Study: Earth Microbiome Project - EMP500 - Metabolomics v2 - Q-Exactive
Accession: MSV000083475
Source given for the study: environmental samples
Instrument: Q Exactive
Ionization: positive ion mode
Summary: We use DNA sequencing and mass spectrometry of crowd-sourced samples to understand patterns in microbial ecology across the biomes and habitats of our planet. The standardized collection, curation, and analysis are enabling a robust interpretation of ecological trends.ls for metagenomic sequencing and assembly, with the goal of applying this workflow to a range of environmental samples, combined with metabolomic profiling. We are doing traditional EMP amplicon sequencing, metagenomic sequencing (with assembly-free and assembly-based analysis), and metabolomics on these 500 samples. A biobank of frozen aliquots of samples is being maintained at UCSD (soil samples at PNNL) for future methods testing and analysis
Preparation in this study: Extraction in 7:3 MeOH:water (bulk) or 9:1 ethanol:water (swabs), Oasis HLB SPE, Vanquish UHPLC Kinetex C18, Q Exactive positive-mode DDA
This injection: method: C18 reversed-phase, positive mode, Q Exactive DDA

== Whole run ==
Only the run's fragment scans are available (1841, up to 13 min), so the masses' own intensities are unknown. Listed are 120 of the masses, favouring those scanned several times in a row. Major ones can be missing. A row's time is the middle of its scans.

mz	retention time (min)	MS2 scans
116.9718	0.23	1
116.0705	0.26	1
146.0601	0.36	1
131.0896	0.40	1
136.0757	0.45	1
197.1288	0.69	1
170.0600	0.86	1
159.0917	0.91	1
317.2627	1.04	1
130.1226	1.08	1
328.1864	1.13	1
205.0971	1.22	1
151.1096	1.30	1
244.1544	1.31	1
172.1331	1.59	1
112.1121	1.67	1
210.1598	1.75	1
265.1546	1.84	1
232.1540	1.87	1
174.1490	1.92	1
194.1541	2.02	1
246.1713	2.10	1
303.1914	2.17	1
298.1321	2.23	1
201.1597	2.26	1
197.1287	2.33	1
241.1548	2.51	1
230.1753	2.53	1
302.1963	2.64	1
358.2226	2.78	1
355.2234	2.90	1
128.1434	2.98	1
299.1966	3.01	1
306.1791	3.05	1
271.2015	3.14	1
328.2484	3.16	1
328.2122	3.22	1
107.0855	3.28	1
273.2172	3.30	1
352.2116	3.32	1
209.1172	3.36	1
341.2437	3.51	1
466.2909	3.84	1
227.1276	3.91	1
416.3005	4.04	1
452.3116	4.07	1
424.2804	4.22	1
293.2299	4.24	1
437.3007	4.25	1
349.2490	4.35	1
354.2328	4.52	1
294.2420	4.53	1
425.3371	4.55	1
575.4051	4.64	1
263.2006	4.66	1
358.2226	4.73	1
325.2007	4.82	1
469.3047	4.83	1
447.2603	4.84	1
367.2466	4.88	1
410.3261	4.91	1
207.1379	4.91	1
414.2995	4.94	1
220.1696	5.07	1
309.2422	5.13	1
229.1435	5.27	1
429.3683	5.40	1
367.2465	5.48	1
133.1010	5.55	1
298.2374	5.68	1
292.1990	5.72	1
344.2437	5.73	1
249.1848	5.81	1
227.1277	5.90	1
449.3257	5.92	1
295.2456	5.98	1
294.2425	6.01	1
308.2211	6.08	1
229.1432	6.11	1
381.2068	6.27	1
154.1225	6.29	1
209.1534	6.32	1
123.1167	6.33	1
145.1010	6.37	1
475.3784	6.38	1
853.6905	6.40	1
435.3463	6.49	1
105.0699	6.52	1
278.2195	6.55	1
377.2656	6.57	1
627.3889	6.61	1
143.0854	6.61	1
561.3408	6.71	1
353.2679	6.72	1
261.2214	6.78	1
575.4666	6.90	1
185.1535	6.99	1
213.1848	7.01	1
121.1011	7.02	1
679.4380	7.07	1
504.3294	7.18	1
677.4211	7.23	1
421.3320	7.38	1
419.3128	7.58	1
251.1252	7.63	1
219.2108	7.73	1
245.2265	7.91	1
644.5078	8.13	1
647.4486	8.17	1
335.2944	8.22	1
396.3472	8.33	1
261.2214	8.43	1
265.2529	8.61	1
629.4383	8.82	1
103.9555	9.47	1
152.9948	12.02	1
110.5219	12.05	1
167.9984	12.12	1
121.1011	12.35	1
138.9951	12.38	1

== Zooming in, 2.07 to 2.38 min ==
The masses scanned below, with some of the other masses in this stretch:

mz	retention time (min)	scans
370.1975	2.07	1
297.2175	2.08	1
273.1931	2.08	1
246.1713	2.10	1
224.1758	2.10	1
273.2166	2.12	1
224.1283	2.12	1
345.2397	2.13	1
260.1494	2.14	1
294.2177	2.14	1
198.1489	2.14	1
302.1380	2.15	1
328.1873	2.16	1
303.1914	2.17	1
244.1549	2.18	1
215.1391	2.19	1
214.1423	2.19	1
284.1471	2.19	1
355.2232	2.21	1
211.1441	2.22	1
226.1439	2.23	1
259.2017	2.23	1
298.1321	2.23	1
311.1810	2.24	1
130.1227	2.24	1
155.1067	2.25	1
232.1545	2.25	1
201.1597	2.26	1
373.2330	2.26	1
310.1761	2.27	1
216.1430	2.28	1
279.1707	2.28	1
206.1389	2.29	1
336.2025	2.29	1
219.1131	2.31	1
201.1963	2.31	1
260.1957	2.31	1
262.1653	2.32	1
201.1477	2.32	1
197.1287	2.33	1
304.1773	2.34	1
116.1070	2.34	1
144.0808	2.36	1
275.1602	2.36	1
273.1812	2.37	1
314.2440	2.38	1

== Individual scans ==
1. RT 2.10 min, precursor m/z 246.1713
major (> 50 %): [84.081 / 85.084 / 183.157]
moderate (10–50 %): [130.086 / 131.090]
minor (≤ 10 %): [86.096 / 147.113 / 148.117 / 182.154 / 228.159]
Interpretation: Fragments with one fitting formula: 130.086 C6H12NO2+, 86.096 C5H12N+, 84.081 C5H10N+. Often a marker: 84.081 (lysine or pipecolate immonium); isomers are possible. Formula: undetermined. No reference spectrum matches.

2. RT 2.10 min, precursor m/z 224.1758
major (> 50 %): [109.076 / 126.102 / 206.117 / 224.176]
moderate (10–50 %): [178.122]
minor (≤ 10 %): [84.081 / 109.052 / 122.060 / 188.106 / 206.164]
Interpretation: Ion C12H22N3O+, likely [M+H]+ of C12H21N3O; structure open.
Fragment ions: 224.176 precursor; 206.164 C12H20N3+ loss of H2O; 178.122 C11H16NO+ loss of CH6N2; 126.102 C6H12N3+ loss of C6H10O; 109.076 C6H9N2+; 84.081 C5H10N+

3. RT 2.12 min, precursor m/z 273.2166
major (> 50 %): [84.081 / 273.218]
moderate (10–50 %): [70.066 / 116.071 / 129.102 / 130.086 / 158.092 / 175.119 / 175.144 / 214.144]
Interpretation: Losses from the precursor: C3H9N to 214.144. Fragments with one fitting formula: 130.086 C6H12NO2+, 129.102 C6H13N2O+, 116.071 C5H10NO2+, 84.081 C5H10N+, 70.066 C4H8N+. Often a marker: 84.081 (lysine or pipecolate immonium), 70.066 (proline immonium); isomers are possible. Formula: undetermined. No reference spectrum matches.

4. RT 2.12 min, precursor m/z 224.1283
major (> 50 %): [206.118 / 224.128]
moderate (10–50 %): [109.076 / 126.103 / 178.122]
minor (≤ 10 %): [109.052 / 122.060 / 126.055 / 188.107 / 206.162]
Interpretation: Ion formula C12H18NO3+; adduct and structure open.
Fragment ions: 224.128 precursor; 206.118 C12H16NO2+ loss of H2O; 188.107 C12H14NO+ loss of 2 H2O; 178.122 C11H16NO+ loss of CH2O2

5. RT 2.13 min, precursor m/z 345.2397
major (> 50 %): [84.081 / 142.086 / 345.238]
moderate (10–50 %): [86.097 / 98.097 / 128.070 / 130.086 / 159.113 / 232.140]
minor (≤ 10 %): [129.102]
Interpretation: Fragments with one fitting formula: 159.113 C7H15N2O2+, 142.086 C7H12NO2+, 130.086 C6H12NO2+, 129.102 C6H13N2O+, 128.070 C6H10NO2+, 98.097 C6H12N+, 86.097 C5H12N+, 84.081 C5H10N+. Often a marker: 84.081 (lysine or pipecolate immonium); isomers are possible. Formula: undetermined. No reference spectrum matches.

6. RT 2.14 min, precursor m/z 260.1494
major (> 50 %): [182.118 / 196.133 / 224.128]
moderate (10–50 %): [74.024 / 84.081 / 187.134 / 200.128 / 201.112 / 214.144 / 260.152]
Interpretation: Ion C12H22NO5+, likely [M+H]+ of C12H21NO5; structure open.
Fragment ions: 260.152 precursor; 224.128 C12H18NO3+ loss of 2 H2O; 214.144 C11H20NO3+ loss of CH2O2; 201.112 C10H17O4+ loss of C2H5NO; 200.128 C10H18NO3+ loss of C2H4O2; 196.133 C11H18NO2+ loss of CH2O2 + H2O; 187.134 C10H19O3+ loss of C2H3NO2; 182.118 C10H16NO2+ loss of C2H6O3; 84.081 C5H10N+; 74.024 C2H4NO2+

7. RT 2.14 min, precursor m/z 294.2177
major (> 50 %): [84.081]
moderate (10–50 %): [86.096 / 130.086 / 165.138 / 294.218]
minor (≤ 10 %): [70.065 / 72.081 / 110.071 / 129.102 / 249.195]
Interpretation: Best ion formula, uncertain: C16H28N3O2+.
Fragment ions: 294.218 precursor; 249.195 C15H25N2O+ loss of CH3NO; 165.138 C10H17N2+; 130.086 C6H12NO2+; 129.102 C6H13N2O+; 110.071 C5H8N3+; 86.096 C5H12N+; 84.081 C5H10N+; 72.081 C4H10N+

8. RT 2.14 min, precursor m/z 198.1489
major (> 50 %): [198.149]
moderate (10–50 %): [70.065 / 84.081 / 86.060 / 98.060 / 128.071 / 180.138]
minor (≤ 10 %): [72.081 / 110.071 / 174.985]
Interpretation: Ion formula C11H20NO2+; adduct and structure open.
Fragment ions: 198.149 precursor; 180.138 C11H18NO+ loss of H2O; 128.071 C6H10NO2+ loss of C5H10; 98.060 C5H8NO+; 86.060 C4H8NO+; 84.081 C5H10N+; 72.081 C4H10N+; 70.065 C4H8N+

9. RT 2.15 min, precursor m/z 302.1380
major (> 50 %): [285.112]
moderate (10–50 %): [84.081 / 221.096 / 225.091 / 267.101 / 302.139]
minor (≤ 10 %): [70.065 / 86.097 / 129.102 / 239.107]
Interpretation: Ion formula C17H20NO4+; adduct and structure open.
Fragment ions: 302.139 precursor; 285.112 C17H17O4+ loss of NH3; 267.101 C17H15O3+ loss of H2O + NH3; 239.107 C16H15O2+ loss of CH5NO2; 225.091 C15H13O2+ loss of C2H7NO2; 221.096 C16H13O+

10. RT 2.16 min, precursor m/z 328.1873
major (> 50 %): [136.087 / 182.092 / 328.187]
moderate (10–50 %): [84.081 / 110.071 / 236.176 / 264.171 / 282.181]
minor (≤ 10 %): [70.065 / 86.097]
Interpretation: Ion C15H26N3O5+, likely [M+H]+ of C15H25N3O5; structure open. Likely class: Carboxylic acids and derivatives.
Fragment ions: 328.187 precursor; 282.181 C14H24N3O3+ loss of CH2O2; 264.171 C14H22N3O2+ loss of CH2O2 + H2O; 236.176 C13H22N3O+ loss of C2H4O4; 182.092 C8H12N3O2+; 136.087 C7H10N3+; 110.071 C5H8N3+; 86.097 C5H12N+; 84.081 C5H10N+; 70.065 C4H8N+

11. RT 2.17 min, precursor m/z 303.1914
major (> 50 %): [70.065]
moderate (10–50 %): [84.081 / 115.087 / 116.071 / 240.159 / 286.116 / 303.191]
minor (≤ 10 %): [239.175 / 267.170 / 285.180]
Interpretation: Ion C14H27N2O5+, likely [M+H]+ of C14H26N2O5; structure open. Likely class: Carboxylic acids and derivatives.
Fragment ions: 303.191 precursor; 285.180 C14H25N2O4+ loss of H2O; 267.170 C14H23N2O3+ loss of 2 H2O; 240.159 C13H22NO3+ loss of CH5NO2; 239.175 C13H23N2O2+ loss of CH2O2 + H2O; 116.071 C5H10NO2+; 115.087 C5H11N2O+; 84.081 C5H10N+; 70.065 C4H8N+
Possible structures for C14H26N2O5 [M+H]+ (probability): 9-[[(1S)-4-amino-1-carboxybutyl]amino]-9-oxononanoic acid, NCCCC(NC(=O)CCCCCCCC(=O)O)C(=O)O 52%; not listed 48%

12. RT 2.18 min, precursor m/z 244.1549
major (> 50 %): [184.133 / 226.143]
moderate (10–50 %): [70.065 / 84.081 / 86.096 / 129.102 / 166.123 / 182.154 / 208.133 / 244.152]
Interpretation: Best ion formula, uncertain: C12H22NO4+.
Fragment ions: 244.152 precursor; 226.143 C12H20NO3+ loss of H2O; 208.133 C12H18NO2+ loss of 2 H2O; 184.133 C10H18NO2+ loss of C2H4O2; 182.154 C11H20NO+ loss of CH2O3; 166.123 C10H16NO+ loss of C2H6O3; 86.096 C5H12N+; 84.081 C5H10N+; 70.065 C4H8N+

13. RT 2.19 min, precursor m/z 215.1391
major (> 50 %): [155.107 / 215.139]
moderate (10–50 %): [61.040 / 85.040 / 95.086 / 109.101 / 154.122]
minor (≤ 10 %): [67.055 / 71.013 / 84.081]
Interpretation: Tentatively Dethiobiotin, CC1NC(=O)NC1CCCCCC(=O)O (C10H18N2O3, [M+H]+).
Fragment ions: 215.139 precursor; 155.107 C9H15O2+ loss of CH4N2O; 154.122 C9H16NO+ loss of CH3NO2; 109.101 C8H13+; 95.086 C7H11+; 85.040 C3H5N2O+; 84.081 C5H10N+; 71.013 C3H3O2+; 67.055 C5H7+
Possible structures for C10H18N2O3 [M+H]+ (probability): Dethiobiotin, CC1NC(=O)NC1CCCCCC(=O)O 59%; not listed 41%

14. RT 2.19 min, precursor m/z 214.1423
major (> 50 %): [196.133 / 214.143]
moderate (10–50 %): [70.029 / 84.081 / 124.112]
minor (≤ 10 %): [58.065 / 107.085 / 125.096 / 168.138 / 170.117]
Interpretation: Fragments with one fitting formula: 170.117 C9H16NO2+, 168.138 C10H18NO+, 125.096 C8H13O+, 124.112 C8H14N+, 107.085 C8H11+, 84.081 C5H10N+, 70.029 C3H4NO+, 58.065 C3H8N+. Often a marker: 84.081 (lysine or pipecolate immonium); isomers are possible. Formula: undetermined. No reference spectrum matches.

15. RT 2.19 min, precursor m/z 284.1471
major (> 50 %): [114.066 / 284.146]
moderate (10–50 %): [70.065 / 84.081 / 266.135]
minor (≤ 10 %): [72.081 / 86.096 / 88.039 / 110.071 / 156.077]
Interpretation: Best ion formula, uncertain: C12H23NNaO5+. This ion alone may not settle the call.
Fragment ions: 284.146 precursor; 266.135 C12H21NNaO4+ loss of H2O; 88.039 C3H6NO2+; 86.096 C5H12N+; 84.081 C5H10N+; 72.081 C4H10N+; 70.065 C4H8N+

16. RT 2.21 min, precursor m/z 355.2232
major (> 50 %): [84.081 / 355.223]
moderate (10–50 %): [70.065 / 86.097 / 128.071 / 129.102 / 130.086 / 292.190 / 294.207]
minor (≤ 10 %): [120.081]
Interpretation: Ion C18H31N2O5+; neutral C18H30N2O5, RDBE 5; structure open.
Fragment ions: 355.223 precursor; 294.207 C17H28NO3+ loss of CH3NO2; 292.190 C17H26NO3+ loss of CH5NO2; 130.086 C6H12NO2+; 129.102 C6H13N2O+; 128.071 C6H10NO2+; 120.081 C8H10N+; 86.097 C5H12N+; 84.081 C5H10N+; 70.065 C4H8N+

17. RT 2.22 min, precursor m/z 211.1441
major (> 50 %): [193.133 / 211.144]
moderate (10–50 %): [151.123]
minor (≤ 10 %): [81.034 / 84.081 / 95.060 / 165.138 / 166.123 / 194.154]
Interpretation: Tentatively 8-(1H-imidazol-5-yl)octanoic acid, O=C(O)CCCCCCCc1cnc[nH]1 (C11H18N2O2, [M+H]+).
Fragment ions: 211.144 precursor; 193.133 C11H17N2O+ loss of H2O; 165.138 C10H17N2+ loss of CH2O2; 151.123 C9H15N2+ loss of C2H4O2; 95.060 C5H7N2+
Possible structures for C11H18N2O2 [M+H]+ (probability): 8-(1H-imidazol-5-yl)octanoic acid, O=C(O)CCCCCCCc1cnc[nH]1 52%; not listed 48%

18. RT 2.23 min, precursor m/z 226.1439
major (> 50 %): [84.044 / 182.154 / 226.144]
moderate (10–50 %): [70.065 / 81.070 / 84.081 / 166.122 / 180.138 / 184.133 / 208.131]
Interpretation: Ion formula C12H20NO3+; adduct and structure open.
Fragment ions: 226.144 precursor; 184.133 C10H18NO2+ loss of C2H2O; 182.154 C11H20NO+ loss of CO2; 180.138 C11H18NO+ loss of CH2O2; 166.122 C10H16NO+ loss of C2H4O2; 84.081 C5H10N+; 84.044 C4H6NO+; 81.070 C6H9+; 70.065 C4H8N+

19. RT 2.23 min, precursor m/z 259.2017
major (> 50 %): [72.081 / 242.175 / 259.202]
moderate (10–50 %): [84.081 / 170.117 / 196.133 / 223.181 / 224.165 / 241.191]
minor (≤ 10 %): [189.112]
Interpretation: Ion C13H27N2O3+, likely [M+H]+ of C13H26N2O3; structure open. Likely class: Fatty Acyls.
Fragment ions: 259.202 precursor; 242.175 C13H24NO3+ loss of NH3; 241.191 C13H25N2O2+ loss of H2O; 224.165 C13H22NO2+ loss of H2O + NH3; 223.181 C13H23N2O+ loss of 2 H2O; 196.133 C11H18NO2+; 170.117 C9H16NO2+ loss of C4H11NO; 84.081 C5H10N+; 72.081 C4H10N+
Possible structures for C13H26N2O3 [M+H]+ (probability): NCCCCNC(=O)CCCCCCCC(=O)O (in silico) 19%; not listed 81%

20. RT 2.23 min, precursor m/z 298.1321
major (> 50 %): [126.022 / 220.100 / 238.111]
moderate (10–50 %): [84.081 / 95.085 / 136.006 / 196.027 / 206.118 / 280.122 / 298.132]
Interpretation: Ion C11H24NO6S+, likely [M+H]+ of C11H23NO6S; structure open.
Fragment ions: 298.132 precursor; 280.122 C11H22NO5S+ loss of H2O; 238.111 C9H20NO4S+ loss of C2H4O2; 220.100 C9H18NO3S+ loss of C2H6O3; 196.027 C5H10NO5S+; 136.006 C3H6NO3S+; 126.022 C2H8NO3S+; 95.085 C7H11+; 84.081 C5H10N+

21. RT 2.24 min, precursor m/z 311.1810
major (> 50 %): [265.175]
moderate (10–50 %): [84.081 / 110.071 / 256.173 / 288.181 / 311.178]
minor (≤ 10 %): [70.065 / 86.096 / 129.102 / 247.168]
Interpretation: Losses from the precursor: CH2O2 to 265.175. Fragments with one fitting formula: 129.102 C6H13N2O+, 110.071 C5H8N3+, 86.096 C5H12N+, 84.081 C5H10N+, 70.065 C4H8N+. Often a marker: 110.071 (histidine immonium); isomers are possible. Formula: undetermined. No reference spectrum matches.

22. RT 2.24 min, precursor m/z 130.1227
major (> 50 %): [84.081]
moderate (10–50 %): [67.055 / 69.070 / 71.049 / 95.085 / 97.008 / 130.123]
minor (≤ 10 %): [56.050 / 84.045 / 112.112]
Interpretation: Ion formula C7H16NO+; adduct and structure open.
Fragment ions: 130.123 precursor; 112.112 C7H14N+ loss of H2O; 95.085 C7H11+ loss of H2O + NH3; 84.081 C5H10N+ loss of C2H6O; 71.049 C4H7O+ loss of C3H9N; 69.070 C5H9+ loss of C2H7NO; 67.055 C5H7+; 56.050 C3H6N+ loss of C4H10O

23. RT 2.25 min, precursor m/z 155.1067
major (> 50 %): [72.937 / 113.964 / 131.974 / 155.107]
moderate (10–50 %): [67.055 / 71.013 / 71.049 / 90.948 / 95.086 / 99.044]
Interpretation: Losses from the precursor: C4H8 to 99.044, C2H4O2 to 95.086. Fragments with one fitting formula: 99.044 C5H7O2+, 95.086 C7H11+, 71.049 C4H7O+, 71.013 C3H3O2+, 67.055 C5H7+. Formula: undetermined. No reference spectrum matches.

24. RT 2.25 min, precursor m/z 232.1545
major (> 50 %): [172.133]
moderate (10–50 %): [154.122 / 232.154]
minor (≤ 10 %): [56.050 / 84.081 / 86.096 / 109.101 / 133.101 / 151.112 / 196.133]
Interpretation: Ion formula C11H22NO4+; adduct and structure open.
Fragment ions: 232.154 precursor; 196.133 C11H18NO2+ loss of 2 H2O; 172.133 C9H18NO2+ loss of C2H4O2; 154.122 C9H16NO+ loss of C2H6O3; 109.101 C8H13+

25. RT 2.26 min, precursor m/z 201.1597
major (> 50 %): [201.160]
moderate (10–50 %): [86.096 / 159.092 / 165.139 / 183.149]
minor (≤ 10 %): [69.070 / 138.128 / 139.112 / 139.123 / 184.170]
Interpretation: Ion C10H21N2O2+, likely [M+H]+ of C10H20N2O2; structure open.
Fragment ions: 201.160 precursor; 183.149 C10H19N2O+ loss of H2O; 165.139 C10H17N2+ loss of 2 H2O; 139.123 C8H15N2+ loss of C2H6O2; 139.112 C9H15O+ loss of CH6N2O; 138.128 C9H16N+ loss of CH5NO2; 86.096 C5H12N+; 69.070 C5H9+

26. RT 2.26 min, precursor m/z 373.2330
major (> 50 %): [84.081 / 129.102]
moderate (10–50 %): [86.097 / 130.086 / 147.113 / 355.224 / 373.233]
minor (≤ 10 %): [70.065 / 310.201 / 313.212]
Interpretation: Formula C18H32N2O6 ([M+H]+), rings plus double bonds: 4. No structure assigned.
Fragment ions: 373.233 precursor; 313.212 C16H29N2O4+ loss of C2H4O2; 310.201 C17H28NO4+ loss of CH5NO2; 147.113 C6H15N2O2+; 130.086 C6H12NO2+; 129.102 C6H13N2O+; 86.097 C5H12N+; 84.081 C5H10N+; 70.065 C4H8N+

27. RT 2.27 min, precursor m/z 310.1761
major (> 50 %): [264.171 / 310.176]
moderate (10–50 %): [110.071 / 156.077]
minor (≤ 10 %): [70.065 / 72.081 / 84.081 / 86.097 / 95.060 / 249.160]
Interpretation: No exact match. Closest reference: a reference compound, CCCCCCCCC(=O)NC(Cc1c[nH]cn1)C(=O)O ([M+H]+ 296.1969), shifted by +13.9793 (+O -H2). That gives C15H23N3O4 ([M+H]+). Likely change: CH2 oxidized to a carbonyl. The scaffold is a hypothesis.
Fragment ions: 310.176 precursor; 264.171 C14H22N3O2+ loss of CH2O2; 249.160 C14H21N2O2+ loss of CH3NO2; 156.077 C6H10N3O2+; 110.071 C5H8N3+; 95.060 C5H7N2+; 86.097 C5H12N+; 84.081 C5H10N+; 72.081 C4H10N+; 70.065 C4H8N+

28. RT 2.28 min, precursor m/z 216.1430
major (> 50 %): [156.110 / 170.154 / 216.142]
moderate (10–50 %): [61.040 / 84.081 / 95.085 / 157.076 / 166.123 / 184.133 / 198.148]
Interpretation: Fragments with one fitting formula: 170.154 C10H20NO+, 95.085 C7H11+, 84.081 C5H10N+. Formula: undetermined. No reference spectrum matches.

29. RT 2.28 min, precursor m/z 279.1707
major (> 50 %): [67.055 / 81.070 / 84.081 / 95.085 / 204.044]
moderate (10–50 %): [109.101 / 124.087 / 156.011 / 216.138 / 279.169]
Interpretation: Ion C15H23N2O3+, likely [M+H]+ of C15H22N2O3; structure open. A better scan would help confirm this.
Fragment ions: 279.169 precursor; 216.138 C14H18NO+ loss of CH5NO2; 109.101 C8H13+; 95.085 C7H11+; 84.081 C5H10N+; 81.070 C6H9+; 67.055 C5H7+
Possible structures for C15H22N2O3 [M+H]+ (probability): CC(=O)NCCCCNC(=O)CCc1ccccc1O (in silico) 11%; not listed 89%

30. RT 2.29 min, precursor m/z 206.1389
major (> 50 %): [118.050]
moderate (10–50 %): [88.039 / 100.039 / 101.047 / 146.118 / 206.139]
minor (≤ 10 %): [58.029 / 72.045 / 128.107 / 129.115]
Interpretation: Ion formula C9H20NO4+; adduct and structure open.
Fragment ions: 206.139 precursor; 146.118 C7H16NO2+ loss of C2H4O2; 128.107 C7H14NO+ loss of C2H6O3; 118.050 C4H8NO3+ loss of C5H12O; 100.039 C4H6NO2+; 88.039 C3H6NO2+; 72.045 C3H6NO+; 58.029 C2H4NO+

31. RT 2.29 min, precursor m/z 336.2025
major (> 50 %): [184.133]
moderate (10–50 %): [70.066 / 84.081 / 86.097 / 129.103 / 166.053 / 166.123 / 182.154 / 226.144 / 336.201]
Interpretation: Fragments with one fitting formula: 129.103 C6H13N2O+, 86.097 C5H12N+, 84.081 C5H10N+, 70.066 C4H8N+. Formula: undetermined. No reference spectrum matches.

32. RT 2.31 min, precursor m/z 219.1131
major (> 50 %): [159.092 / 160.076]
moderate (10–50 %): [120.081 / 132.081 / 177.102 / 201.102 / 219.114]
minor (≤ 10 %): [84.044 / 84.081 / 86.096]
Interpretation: Ion C12H15N2O2+, likely [M+H]+ of C12H14N2O2; structure open. Likely class: Indoles and derivatives.
Fragment ions: 219.114 precursor; 201.102 C12H13N2O+ loss of H2O; 177.102 C10H13N2O+ loss of C2H2O; 160.076 C10H10NO+ loss of C2H5NO; 159.092 C10H11N2+ loss of C2H4O2; 132.081 C9H10N+ loss of C3H5NO2; 120.081 C8H10N+ loss of C4H5NO2; 84.081 C5H10N+; 84.044 C4H6NO+
Possible structures for C12H14N2O2 [M+H]+ (probability): N-Acetylserotonin, CC(=O)NCCc1c[nH]c2ccc(O)cc12 11%; 3a-acetoxyl-1,2,3,3a,8,8a-hexahydropyrrolo-[2,3-b]indol, CC(=O)OC12CCNC1Nc1ccccc12 3%; not listed 86%

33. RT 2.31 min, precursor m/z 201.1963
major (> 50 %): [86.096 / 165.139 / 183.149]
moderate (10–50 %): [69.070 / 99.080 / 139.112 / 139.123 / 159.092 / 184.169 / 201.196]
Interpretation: Ion C11H25N2O+, likely [M+H]+ of C11H24N2O; structure open. A better scan would help confirm this.
Fragment ions: 201.196 precursor; 184.169 C11H22NO+ loss of NH3; 139.123 C8H15N2+; 99.080 C6H11O+; 86.096 C5H12N+; 69.070 C5H9+
Possible structures for C11H24N2O [M+H]+ (probability): N-(5-aminopentyl)hexanamide, CCCCCC(=O)NCCCCCN (in silico) 8%; N-(5-aminopentyl)-3,3-dimethylbutanamide, CC(C)(C)CC(=O)NCCCCCN 4%; not listed 88%

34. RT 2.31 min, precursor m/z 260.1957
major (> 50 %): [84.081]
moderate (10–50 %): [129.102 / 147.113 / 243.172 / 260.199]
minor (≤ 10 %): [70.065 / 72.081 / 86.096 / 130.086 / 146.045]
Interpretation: Tentatively H-Lys-Leu-OH, CC(C)CC(NC(=O)C(N)CCCCN)C(=O)O or a related isomer (C12H25N3O3, [M+H]+). Likely class: Carboxylic acids and derivatives.
Fragment ions: 260.199 precursor; 147.113 C6H15N2O2+; 130.086 C6H12NO2+; 129.102 C6H13N2O+; 86.096 C5H12N+; 84.081 C5H10N+; 70.065 C4H8N+

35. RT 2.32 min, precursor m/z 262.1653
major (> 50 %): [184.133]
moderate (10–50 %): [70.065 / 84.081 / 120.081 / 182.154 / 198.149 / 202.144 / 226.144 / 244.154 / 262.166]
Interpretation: Ion formula C12H24NO5+; adduct and structure open.
Fragment ions: 262.166 precursor; 244.154 C12H22NO4+ loss of H2O; 226.144 C12H20NO3+ loss of 2 H2O; 202.144 C10H20NO3+ loss of C2H4O2; 198.149 C11H20NO2+ loss of CH2O2 + H2O; 184.133 C10H18NO2+ loss of C2H6O3; 182.154 C11H20NO+ loss of CH4O4; 120.081 C8H10N+; 84.081 C5H10N+; 70.065 C4H8N+

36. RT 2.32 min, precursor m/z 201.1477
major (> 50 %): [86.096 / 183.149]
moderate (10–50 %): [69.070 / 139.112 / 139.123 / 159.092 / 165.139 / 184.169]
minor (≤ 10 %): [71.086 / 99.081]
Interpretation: Fragments with one fitting formula: 139.123 C8H15N2+, 139.112 C9H15O+, 99.081 C6H11O+, 71.086 C5H11+, 69.070 C5H9+. Formula: undetermined. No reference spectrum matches.

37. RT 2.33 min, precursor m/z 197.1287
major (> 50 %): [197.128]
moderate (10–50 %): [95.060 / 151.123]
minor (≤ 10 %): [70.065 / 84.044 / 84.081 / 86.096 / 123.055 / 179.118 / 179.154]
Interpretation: Ion C10H17N2O2+, likely [M+H]+ of C10H16N2O2; structure open.
Fragment ions: 197.128 precursor; 179.118 C10H15N2O+ loss of H2O; 151.123 C9H15N2+ loss of CH2O2; 123.055 C6H7N2O+ loss of C4H10O; 95.060 C5H7N2+; 86.096 C5H12N+; 84.081 C5H10N+; 84.044 C4H6NO+; 70.065 C4H8N+

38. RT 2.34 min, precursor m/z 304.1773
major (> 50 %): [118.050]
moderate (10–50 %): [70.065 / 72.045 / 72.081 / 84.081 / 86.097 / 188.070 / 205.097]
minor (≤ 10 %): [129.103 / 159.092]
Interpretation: Best ion formula, uncertain: C14H26NO6+.
Fragment ions: 188.070 C11H10NO2+; 118.050 C4H8NO3+; 86.097 C5H12N+; 84.081 C5H10N+; 72.081 C4H10N+; 72.045 C3H6NO+; 70.065 C4H8N+
Possible structures for C14H25NO6 [M+H]+ (probability): CC(C)(C)OC(=O)CN(CC(=O)O)CC(=O)OC(C)(C)C 23%; not listed 77%

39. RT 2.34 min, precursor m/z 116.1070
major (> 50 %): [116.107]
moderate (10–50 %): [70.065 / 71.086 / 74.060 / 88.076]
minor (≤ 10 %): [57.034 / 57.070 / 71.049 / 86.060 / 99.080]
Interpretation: Ion formula C6H14NO+; adduct and structure open. Likely class: Fatty Acyls.
Fragment ions: 116.107 precursor; 99.080 C6H11O+ loss of NH3; 88.076 C4H10NO+ loss of C2H4; 86.060 C4H8NO+ loss of C2H6; 74.060 C3H8NO+ loss of C3H6; 71.086 C5H11+ loss of CH3NO; 71.049 C4H7O+ loss of C2H7N; 70.065 C4H8N+ loss of C2H6O; 57.070 C4H9+ loss of C2H5NO; 57.034 C3H5O+ loss of C3H9N

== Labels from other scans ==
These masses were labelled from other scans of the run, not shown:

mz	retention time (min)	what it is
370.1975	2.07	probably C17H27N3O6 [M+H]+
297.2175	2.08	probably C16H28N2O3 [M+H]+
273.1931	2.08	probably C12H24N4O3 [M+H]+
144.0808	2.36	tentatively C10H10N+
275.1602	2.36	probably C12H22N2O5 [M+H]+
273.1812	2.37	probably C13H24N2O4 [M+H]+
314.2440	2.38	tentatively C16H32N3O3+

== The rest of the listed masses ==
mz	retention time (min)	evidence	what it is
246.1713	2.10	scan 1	no label
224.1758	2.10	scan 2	probably C12H21N3O [M+H]+
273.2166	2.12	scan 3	no label
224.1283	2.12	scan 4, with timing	probably [M+H-2H2O]+ of the molecule that gives 260.1494 (C12H21NO5)
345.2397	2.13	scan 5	no label
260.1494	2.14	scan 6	probably C12H21NO5 [M+H]+
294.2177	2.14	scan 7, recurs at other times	tentatively C16H28N3O2+ (perhaps background, or a peak's tail)
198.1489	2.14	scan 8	C11H20NO2+
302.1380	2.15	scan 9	C17H20NO4+
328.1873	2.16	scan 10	probably C15H25N3O5 [M+H]+
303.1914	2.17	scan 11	probably C14H26N2O5 [M+H]+
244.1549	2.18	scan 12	tentatively C12H22NO4+
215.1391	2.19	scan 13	tentatively Dethiobiotin, C10H18N2O3 [M+H]+
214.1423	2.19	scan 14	no label
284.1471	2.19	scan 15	tentatively C12H23NNaO5+
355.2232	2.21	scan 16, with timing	probably [M+H-H2O]+ of the molecule that gives 373.2330 (C18H32N2O6)
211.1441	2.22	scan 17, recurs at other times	tentatively 8-(1H-imidazol-5-yl)octanoic acid, C11H18N2O2 [M+H]+ (perhaps background, or a peak's tail)
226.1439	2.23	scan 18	C12H20NO3+
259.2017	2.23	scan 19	probably C13H26N2O3 [M+H]+
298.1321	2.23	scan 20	probably C11H23NO6S [M+H]+
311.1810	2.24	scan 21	no label
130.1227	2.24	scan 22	C7H16NO+
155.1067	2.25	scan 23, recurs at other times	no label (perhaps background, or a peak's tail)
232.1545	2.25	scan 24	C11H22NO4+
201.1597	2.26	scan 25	probably C10H20N2O2 [M+H]+
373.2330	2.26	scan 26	probably C18H32N2O6 [M+H]+
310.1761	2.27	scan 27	probably C15H23N3O4 [M+H]+
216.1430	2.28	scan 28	no label
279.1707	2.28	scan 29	probably C15H22N2O3 [M+H]+
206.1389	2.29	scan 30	C9H20NO4+
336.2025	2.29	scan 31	no label
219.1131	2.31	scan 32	probably C12H14N2O2 [M+H]+
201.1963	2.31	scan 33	probably C11H24N2O [M+H]+
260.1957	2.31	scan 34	tentatively H-Lys-Leu-OH or an isomer, C12H25N3O3 [M+H]+
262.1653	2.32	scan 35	C12H24NO5+
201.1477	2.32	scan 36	no label
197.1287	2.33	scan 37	probably C10H16N2O2 [M+H]+
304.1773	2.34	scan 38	tentatively C14H26NO6+
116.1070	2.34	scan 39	C6H14NO+

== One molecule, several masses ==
- At 2.14 min, 2 masses probably come from one molecule, C12H21NO5: 260.1494 [M+H]+ and 224.1283 [M+H-2H2O]+.
- At 2.26 min, 2 masses probably come from one molecule, C18H32N2O6: 373.2330 [M+H]+ and 355.2232 [M+H-H2O]+.